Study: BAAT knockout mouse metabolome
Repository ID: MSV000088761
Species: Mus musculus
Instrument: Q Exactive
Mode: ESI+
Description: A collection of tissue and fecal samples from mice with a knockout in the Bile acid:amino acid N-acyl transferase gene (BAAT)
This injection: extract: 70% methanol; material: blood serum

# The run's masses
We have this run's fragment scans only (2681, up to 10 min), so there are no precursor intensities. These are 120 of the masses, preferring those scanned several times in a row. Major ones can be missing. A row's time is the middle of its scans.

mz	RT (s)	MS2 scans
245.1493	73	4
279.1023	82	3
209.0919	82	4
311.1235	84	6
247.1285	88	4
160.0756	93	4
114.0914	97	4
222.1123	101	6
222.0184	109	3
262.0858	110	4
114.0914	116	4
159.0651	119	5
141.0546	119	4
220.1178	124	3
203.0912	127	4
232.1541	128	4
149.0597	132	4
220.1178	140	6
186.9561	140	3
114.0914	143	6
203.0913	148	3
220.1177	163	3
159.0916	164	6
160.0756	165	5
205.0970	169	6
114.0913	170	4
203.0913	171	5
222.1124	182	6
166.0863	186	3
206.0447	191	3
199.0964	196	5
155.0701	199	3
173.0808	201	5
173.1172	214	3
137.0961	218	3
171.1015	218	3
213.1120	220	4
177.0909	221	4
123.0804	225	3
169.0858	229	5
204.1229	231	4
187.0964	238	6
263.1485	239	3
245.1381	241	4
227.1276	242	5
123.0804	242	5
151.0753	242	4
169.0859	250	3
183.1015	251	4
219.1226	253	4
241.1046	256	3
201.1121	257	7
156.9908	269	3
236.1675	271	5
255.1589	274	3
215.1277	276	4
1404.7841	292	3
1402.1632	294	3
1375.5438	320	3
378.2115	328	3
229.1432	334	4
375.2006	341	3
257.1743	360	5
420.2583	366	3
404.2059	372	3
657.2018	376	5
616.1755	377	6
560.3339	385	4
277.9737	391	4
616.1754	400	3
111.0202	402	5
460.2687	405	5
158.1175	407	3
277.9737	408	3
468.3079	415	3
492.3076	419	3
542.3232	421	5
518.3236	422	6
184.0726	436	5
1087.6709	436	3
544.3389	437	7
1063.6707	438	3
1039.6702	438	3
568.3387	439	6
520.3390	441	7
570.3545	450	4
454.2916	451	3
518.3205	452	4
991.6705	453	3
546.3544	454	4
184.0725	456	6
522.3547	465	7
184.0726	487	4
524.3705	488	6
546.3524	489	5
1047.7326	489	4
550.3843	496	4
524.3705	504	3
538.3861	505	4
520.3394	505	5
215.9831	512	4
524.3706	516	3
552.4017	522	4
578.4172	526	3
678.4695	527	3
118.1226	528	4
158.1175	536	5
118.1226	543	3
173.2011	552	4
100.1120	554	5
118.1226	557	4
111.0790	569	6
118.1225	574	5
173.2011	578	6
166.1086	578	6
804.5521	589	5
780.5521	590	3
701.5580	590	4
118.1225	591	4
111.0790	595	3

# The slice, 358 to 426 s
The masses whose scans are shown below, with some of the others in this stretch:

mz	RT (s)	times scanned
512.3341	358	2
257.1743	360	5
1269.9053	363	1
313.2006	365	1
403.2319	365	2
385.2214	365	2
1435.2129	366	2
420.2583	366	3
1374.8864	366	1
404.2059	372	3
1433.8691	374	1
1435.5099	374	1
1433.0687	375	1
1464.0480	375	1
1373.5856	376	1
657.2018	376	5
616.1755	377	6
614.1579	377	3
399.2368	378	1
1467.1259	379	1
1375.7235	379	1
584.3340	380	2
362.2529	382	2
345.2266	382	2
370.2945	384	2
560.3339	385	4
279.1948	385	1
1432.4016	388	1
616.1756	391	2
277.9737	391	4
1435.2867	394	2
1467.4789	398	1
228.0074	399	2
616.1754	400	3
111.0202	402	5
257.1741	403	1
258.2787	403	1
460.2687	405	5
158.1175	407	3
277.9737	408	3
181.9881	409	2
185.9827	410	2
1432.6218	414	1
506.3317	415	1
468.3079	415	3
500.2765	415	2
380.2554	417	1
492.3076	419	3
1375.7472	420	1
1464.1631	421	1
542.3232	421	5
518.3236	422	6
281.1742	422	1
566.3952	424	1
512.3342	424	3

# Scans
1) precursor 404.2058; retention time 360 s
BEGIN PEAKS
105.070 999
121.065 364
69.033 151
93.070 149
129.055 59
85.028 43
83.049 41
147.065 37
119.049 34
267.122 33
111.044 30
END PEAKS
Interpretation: C22H30NO6+; most likely C22H26O6 as [M+NH4]+. No structure assigned.
Candidates for C22H26O6 [M+NH4]+, with the chance of each:
Cc1ccc(C2OC3COC(c4ccc(C)cc4)OC3C(C(O)CO)O2)cc1 47%
Cc1ccc(C2OCC(C(O)C(O)C3COC(c4ccc(C)cc4)O3)O2)cc1 9%
Cc1ccccc1C1OC2COC(c3ccccc3C)OC2C(C(O)CO)O1 4%
Cc1ccc(C2OCC(C3OC(c4ccc(C)cc4)OC3C(O)CO)O2)cc1 3%
none of these 37%
Peaks:
129.055: C6H9O3+
121.065: C8H9O+
105.070: C8H9+
93.070: C7H9+
85.028: C4H5O2+
83.049: C5H7O+
69.033: C4H5O+

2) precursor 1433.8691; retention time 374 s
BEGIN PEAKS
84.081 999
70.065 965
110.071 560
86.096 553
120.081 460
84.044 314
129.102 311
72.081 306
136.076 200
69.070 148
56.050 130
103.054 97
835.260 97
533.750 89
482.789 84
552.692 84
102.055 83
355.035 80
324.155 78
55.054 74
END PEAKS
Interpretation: Low-mass fragments fit 136.076 C8H10NO+, 129.102 C6H13N2O+, 120.081 C8H10N+, 110.071 C5H8N3+, 103.054 C8H7+, 102.055 C4H8NO2+, 86.096 C5H12N+, 84.081 C5H10N+, 84.044 C4H6NO+, 72.081 C4H10N+, 70.065 C4H8N+, 69.070 C5H9+, 56.050 C3H6N+, 55.054 C4H7+.

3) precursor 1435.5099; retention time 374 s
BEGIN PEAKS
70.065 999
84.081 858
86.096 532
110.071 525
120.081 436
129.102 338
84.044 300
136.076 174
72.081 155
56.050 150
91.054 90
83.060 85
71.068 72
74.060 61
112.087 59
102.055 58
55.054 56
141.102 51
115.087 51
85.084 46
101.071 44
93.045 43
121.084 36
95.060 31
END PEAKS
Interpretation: Low-mass fragments fit 141.102 C7H13N2O+, 136.076 C8H10NO+, 129.102 C6H13N2O+, 120.081 C8H10N+, 115.087 C5H11N2O+, 110.071 C5H8N3+, 102.055 C4H8NO2+, 91.054 C7H7+, 86.096 C5H12N+, 84.081 C5H10N+, 84.044 C4H6NO+, 83.060 C4H7N2+, 74.060 C3H8NO+, 72.081 C4H10N+, 70.065 C4H8N+, 56.050 C3H6N+, 55.054 C4H7+.

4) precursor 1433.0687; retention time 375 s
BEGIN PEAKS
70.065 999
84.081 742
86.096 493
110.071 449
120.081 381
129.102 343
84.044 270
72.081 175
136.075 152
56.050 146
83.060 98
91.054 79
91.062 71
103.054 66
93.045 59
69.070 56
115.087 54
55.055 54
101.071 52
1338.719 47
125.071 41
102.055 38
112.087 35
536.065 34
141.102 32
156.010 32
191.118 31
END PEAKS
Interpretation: Low-mass fragments fit 136.075 C8H10NO+, 129.102 C6H13N2O+, 120.081 C8H10N+, 115.087 C5H11N2O+, 110.071 C5H8N3+, 103.054 C8H7+, 101.071 C4H9N2O+, 93.045 C5H5N2+, 91.054 C7H7+, 86.096 C5H12N+, 84.081 C5H10N+, 84.044 C4H6NO+, 83.060 C4H7N2+, 72.081 C4H10N+, 70.065 C4H8N+, 69.070 C5H9+, 56.050 C3H6N+, 55.055 C4H7+.

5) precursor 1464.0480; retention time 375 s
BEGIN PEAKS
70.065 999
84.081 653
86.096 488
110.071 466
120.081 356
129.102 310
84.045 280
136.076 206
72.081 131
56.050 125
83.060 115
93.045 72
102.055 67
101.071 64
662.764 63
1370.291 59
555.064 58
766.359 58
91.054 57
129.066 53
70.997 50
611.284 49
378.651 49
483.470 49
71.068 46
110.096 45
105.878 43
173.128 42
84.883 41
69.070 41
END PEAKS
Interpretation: Low-mass fragments fit 136.076 C8H10NO+, 129.102 C6H13N2O+, 129.066 C5H9N2O2+, 120.081 C8H10N+, 110.071 C5H8N3+, 102.055 C4H8NO2+, 101.071 C4H9N2O+, 93.045 C5H5N2+, 91.054 C7H7+, 86.096 C5H12N+, 84.081 C5H10N+, 84.045 C4H6NO+, 83.060 C4H7N2+, 72.081 C4H10N+, 70.065 C4H8N+, 56.050 C3H6N+.

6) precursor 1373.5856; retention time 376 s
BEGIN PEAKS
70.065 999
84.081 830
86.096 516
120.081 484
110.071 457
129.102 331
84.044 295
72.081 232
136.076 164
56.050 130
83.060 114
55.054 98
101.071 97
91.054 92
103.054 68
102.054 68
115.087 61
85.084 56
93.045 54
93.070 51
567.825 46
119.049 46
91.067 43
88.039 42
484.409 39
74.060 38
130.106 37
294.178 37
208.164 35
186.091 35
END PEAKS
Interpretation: Low-mass fragments fit 136.076 C8H10NO+, 129.102 C6H13N2O+, 120.081 C8H10N+, 115.087 C5H11N2O+, 110.071 C5H8N3+, 103.054 C8H7+, 102.054 C4H8NO2+, 101.071 C4H9N2O+, 93.070 C7H9+, 93.045 C5H5N2+, 91.054 C7H7+, 86.096 C5H12N+, 84.081 C5H10N+, 84.044 C4H6NO+, 83.060 C4H7N2+, 72.081 C4H10N+, 70.065 C4H8N+, 56.050 C3H6N+, 55.054 C4H7+.

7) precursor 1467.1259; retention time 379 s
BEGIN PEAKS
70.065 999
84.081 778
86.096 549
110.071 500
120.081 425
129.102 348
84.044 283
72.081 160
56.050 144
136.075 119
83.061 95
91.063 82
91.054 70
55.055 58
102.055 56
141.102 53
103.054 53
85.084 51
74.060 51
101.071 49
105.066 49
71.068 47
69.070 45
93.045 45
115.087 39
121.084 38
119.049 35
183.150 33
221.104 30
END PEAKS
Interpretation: Low-mass fragments fit 141.102 C7H13N2O+, 136.075 C8H10NO+, 129.102 C6H13N2O+, 120.081 C8H10N+, 110.071 C5H8N3+, 103.054 C8H7+, 102.055 C4H8NO2+, 91.054 C7H7+, 86.096 C5H12N+, 84.081 C5H10N+, 84.044 C4H6NO+, 83.061 C4H7N2+, 74.060 C3H8NO+, 72.081 C4H10N+, 70.065 C4H8N+, 56.050 C3H6N+, 55.055 C4H7+.

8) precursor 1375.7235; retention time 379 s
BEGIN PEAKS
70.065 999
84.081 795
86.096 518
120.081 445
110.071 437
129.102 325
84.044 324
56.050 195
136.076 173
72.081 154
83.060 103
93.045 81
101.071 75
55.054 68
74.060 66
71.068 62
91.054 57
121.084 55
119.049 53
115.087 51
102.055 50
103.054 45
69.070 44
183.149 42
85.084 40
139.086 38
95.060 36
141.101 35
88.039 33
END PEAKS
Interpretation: Low-mass fragments fit 136.076 C8H10NO+, 129.102 C6H13N2O+, 120.081 C8H10N+, 115.087 C5H11N2O+, 110.071 C5H8N3+, 102.055 C4H8NO2+, 101.071 C4H9N2O+, 93.045 C5H5N2+, 91.054 C7H7+, 86.096 C5H12N+, 84.081 C5H10N+, 84.044 C4H6NO+, 83.060 C4H7N2+, 74.060 C3H8NO+, 72.081 C4H10N+, 70.065 C4H8N+, 56.050 C3H6N+, 55.054 C4H7+.

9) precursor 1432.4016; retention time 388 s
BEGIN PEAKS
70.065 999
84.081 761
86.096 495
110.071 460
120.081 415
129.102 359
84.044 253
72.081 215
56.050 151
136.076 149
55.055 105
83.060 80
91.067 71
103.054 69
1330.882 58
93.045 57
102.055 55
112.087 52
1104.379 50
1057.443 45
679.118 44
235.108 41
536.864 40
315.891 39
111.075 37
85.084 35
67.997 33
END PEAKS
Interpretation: Low-mass fragments fit 136.076 C8H10NO+, 129.102 C6H13N2O+, 120.081 C8H10N+, 110.071 C5H8N3+, 103.054 C8H7+, 102.055 C4H8NO2+, 93.045 C5H5N2+, 86.096 C5H12N+, 84.081 C5H10N+, 84.044 C4H6NO+, 83.060 C4H7N2+, 72.081 C4H10N+, 70.065 C4H8N+, 56.050 C3H6N+, 55.055 C4H7+.

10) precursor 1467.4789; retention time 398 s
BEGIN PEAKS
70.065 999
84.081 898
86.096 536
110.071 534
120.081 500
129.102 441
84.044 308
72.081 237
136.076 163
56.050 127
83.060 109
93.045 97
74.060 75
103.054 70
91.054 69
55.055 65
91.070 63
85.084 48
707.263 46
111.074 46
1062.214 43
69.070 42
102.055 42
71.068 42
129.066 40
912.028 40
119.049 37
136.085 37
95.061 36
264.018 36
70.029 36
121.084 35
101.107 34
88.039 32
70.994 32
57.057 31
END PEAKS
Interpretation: Low-mass fragments fit 136.076 C8H10NO+, 129.102 C6H13N2O+, 120.081 C8H10N+, 110.071 C5H8N3+, 103.054 C8H7+, 93.045 C5H5N2+, 91.054 C7H7+, 86.096 C5H12N+, 84.081 C5H10N+, 84.044 C4H6NO+, 83.060 C4H7N2+, 74.060 C3H8NO+, 72.081 C4H10N+, 70.065 C4H8N+, 56.050 C3H6N+, 55.055 C4H7+.

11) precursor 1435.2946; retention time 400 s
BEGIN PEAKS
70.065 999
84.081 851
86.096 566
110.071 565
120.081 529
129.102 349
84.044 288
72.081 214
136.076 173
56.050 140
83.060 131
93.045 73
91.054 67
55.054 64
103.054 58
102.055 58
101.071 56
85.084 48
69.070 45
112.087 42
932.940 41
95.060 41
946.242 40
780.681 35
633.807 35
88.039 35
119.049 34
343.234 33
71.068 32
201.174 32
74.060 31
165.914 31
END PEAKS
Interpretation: Low-mass fragments fit 136.076 C8H10NO+, 129.102 C6H13N2O+, 120.081 C8H10N+, 110.071 C5H8N3+, 103.054 C8H7+, 102.055 C4H8NO2+, 101.071 C4H9N2O+, 93.045 C5H5N2+, 91.054 C7H7+, 86.096 C5H12N+, 84.081 C5H10N+, 84.044 C4H6NO+, 83.060 C4H7N2+, 72.081 C4H10N+, 70.065 C4H8N+, 56.050 C3H6N+, 55.054 C4H7+.

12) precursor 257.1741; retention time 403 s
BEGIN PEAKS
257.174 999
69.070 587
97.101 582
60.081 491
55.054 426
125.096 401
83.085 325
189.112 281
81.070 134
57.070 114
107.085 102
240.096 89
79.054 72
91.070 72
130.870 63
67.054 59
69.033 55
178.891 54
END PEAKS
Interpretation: The ion is C14H25O4+.
Candidates for C14H24O4 [M+H]+, with the chance of each:
1,7-dioxacyclohexadecane-8,16-dione, O=C1CCCCCCCC(=O)OCCCCCO1 8%
1,5-dioxacyclohexadecane-6,16-dione, O=C1CCCCCCCCCC(=O)OCCCO1 3%
none of these 89%
Peaks:
257.174: precursor
189.112: C9H17O4+
125.096: C8H13O+
107.085: C8H11+
97.101: C7H13+
83.085: C6H11+
81.070: C6H9+
79.054: C6H7+
69.070: C5H9+
69.033: C4H5O+
67.054: C5H7+
57.070: C4H9+
55.054: C4H7+

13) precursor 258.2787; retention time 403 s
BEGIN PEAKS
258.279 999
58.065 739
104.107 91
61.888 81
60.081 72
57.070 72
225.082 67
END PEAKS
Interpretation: The ion is C16H36NO+.
Peaks:
258.279: precursor
104.107: C5H14NO+
60.081: C3H10N+
58.065: C3H8N+
57.070: C4H9+

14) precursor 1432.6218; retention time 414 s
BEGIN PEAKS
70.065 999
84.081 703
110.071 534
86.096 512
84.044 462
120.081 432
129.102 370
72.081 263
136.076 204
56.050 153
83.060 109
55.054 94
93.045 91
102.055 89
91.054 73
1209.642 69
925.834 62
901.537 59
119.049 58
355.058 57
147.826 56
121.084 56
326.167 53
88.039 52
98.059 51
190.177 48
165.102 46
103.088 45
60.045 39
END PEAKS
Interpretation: Low-mass fragments fit 136.076 C8H10NO+, 129.102 C6H13N2O+, 120.081 C8H10N+, 110.071 C5H8N3+, 102.055 C4H8NO2+, 93.045 C5H5N2+, 91.054 C7H7+, 88.039 C3H6NO2+, 86.096 C5H12N+, 84.081 C5H10N+, 84.044 C4H6NO+, 83.060 C4H7N2+, 72.081 C4H10N+, 70.065 C4H8N+, 56.050 C3H6N+, 55.054 C4H7+.

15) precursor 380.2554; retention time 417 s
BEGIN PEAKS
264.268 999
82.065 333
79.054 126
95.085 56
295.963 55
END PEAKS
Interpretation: Probably SPBP 18:1;O2, C18H38NO5P, as [M+H]+.

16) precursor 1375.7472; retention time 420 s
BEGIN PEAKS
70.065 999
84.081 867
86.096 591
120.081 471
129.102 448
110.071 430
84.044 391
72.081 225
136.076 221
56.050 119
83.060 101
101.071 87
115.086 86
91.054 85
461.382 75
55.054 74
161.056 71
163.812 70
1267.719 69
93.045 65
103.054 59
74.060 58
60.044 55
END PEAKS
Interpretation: Low-mass fragments fit 136.076 C8H10NO+, 129.102 C6H13N2O+, 120.081 C8H10N+, 115.086 C5H11N2O+, 110.071 C5H8N3+, 103.054 C8H7+, 101.071 C4H9N2O+, 93.045 C5H5N2+, 91.054 C7H7+, 86.096 C5H12N+, 84.081 C5H10N+, 84.044 C4H6NO+, 83.060 C4H7N2+, 74.060 C3H8NO+, 72.081 C4H10N+, 70.065 C4H8N+, 60.044 C2H6NO+, 56.050 C3H6N+, 55.054 C4H7+.

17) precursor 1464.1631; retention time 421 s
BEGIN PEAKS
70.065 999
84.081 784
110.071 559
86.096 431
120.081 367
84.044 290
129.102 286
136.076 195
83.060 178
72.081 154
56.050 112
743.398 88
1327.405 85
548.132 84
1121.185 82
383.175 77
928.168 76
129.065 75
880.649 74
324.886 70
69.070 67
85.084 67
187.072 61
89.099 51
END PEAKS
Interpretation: Low-mass fragments fit 136.076 C8H10NO+, 129.102 C6H13N2O+, 120.081 C8H10N+, 110.071 C5H8N3+, 86.096 C5H12N+, 84.081 C5H10N+, 84.044 C4H6NO+, 83.060 C4H7N2+, 72.081 C4H10N+, 70.065 C4H8N+, 69.070 C5H9+, 56.050 C3H6N+.

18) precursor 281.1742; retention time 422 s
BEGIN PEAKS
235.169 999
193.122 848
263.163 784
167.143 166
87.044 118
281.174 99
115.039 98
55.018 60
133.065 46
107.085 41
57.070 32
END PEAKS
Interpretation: C16H25O4+; most likely C16H24O4 as [M+H]+. No structure assigned.
Candidates for C16H24O4 [M+H]+, with the chance of each:
CCCCCc1oc(C(=O)CCCC(=O)O)c(C)c1C (in silico) 15%
none of these 85%
Peaks:
281.174: precursor
263.163: C16H23O3+
235.169: C15H23O2+
193.122: C12H17O2+
167.143: C11H19O+
133.065: C9H9O+
115.039: C5H7O3+
107.085: C8H11+
87.044: C4H7O2+
55.018: C3H3O+

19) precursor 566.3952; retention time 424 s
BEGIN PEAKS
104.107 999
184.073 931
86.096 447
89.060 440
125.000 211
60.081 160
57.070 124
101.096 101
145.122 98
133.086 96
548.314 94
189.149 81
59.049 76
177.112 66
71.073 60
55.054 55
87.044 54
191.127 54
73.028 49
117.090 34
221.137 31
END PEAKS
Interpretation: Low-mass fragments fit 145.122 C8H17O2+, 133.086 C6H13O3+, 104.107 C5H14NO+, 101.096 C6H13O+, 89.060 C4H9O2+, 87.044 C4H7O2+, 86.096 C5H12N+, 60.081 C3H10N+, 59.049 C3H7O+, 57.070 C4H9+, 55.054 C4H7+. Tentative formulas, best first: C32H57NO5P+ 0.11; C34H52N3O4+ 0.10.

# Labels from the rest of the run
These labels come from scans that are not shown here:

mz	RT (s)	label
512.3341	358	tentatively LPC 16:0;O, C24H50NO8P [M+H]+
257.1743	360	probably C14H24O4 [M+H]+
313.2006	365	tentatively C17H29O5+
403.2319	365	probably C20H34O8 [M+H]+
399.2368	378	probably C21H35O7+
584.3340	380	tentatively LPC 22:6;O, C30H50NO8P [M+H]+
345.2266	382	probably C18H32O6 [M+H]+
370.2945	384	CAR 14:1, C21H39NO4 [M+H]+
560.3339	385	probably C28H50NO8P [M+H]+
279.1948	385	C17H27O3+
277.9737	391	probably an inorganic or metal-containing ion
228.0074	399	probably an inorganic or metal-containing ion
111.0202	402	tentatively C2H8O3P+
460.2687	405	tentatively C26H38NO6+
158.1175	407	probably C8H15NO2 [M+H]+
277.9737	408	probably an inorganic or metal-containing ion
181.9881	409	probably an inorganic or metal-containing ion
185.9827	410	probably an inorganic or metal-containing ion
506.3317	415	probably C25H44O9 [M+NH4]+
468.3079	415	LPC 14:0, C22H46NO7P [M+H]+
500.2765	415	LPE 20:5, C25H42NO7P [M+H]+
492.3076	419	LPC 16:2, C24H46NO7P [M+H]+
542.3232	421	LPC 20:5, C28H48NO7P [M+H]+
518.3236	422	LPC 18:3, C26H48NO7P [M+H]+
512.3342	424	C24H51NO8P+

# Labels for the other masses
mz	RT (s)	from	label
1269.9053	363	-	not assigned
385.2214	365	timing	probably [M+H-H2O]+ of the molecule that gives 403.2319 (C20H34O8)
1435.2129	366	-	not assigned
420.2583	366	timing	probably [M+NH4]+ of the molecule that gives 403.2319 (C20H34O8)
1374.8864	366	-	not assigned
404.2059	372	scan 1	probably C22H26O6 [M+NH4]+
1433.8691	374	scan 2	not assigned
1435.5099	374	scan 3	not assigned
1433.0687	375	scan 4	not assigned
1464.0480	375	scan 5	not assigned
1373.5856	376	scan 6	not assigned
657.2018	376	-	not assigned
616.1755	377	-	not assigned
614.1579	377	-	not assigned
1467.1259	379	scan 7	not assigned
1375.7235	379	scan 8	not assigned
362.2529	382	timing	probably [M+NH4]+ of the molecule that gives 345.2266 (C18H32O6)
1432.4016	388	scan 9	not assigned
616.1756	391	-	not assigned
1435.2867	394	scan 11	not assigned
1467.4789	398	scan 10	not assigned
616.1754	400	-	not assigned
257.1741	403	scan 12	C14H25O4+
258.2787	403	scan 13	C16H36NO+
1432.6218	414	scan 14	not assigned
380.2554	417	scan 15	likely SPBP 18:1;O2, C18H38NO5P [M+H]+
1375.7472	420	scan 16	not assigned
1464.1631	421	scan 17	not assigned
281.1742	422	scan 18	probably C16H24O4 [M+H]+
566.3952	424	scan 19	not assigned

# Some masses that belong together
- At 365 s, 3 masses probably come from one molecule, C20H34O8: 403.2319 [M+H]+, 420.2583 [M+NH4]+ and 385.2214 [M+H-H2O]+.
- At 382 s, 2 masses probably come from one molecule, C18H32O6: 345.2266 [M+H]+ and 362.2529 [M+NH4]+.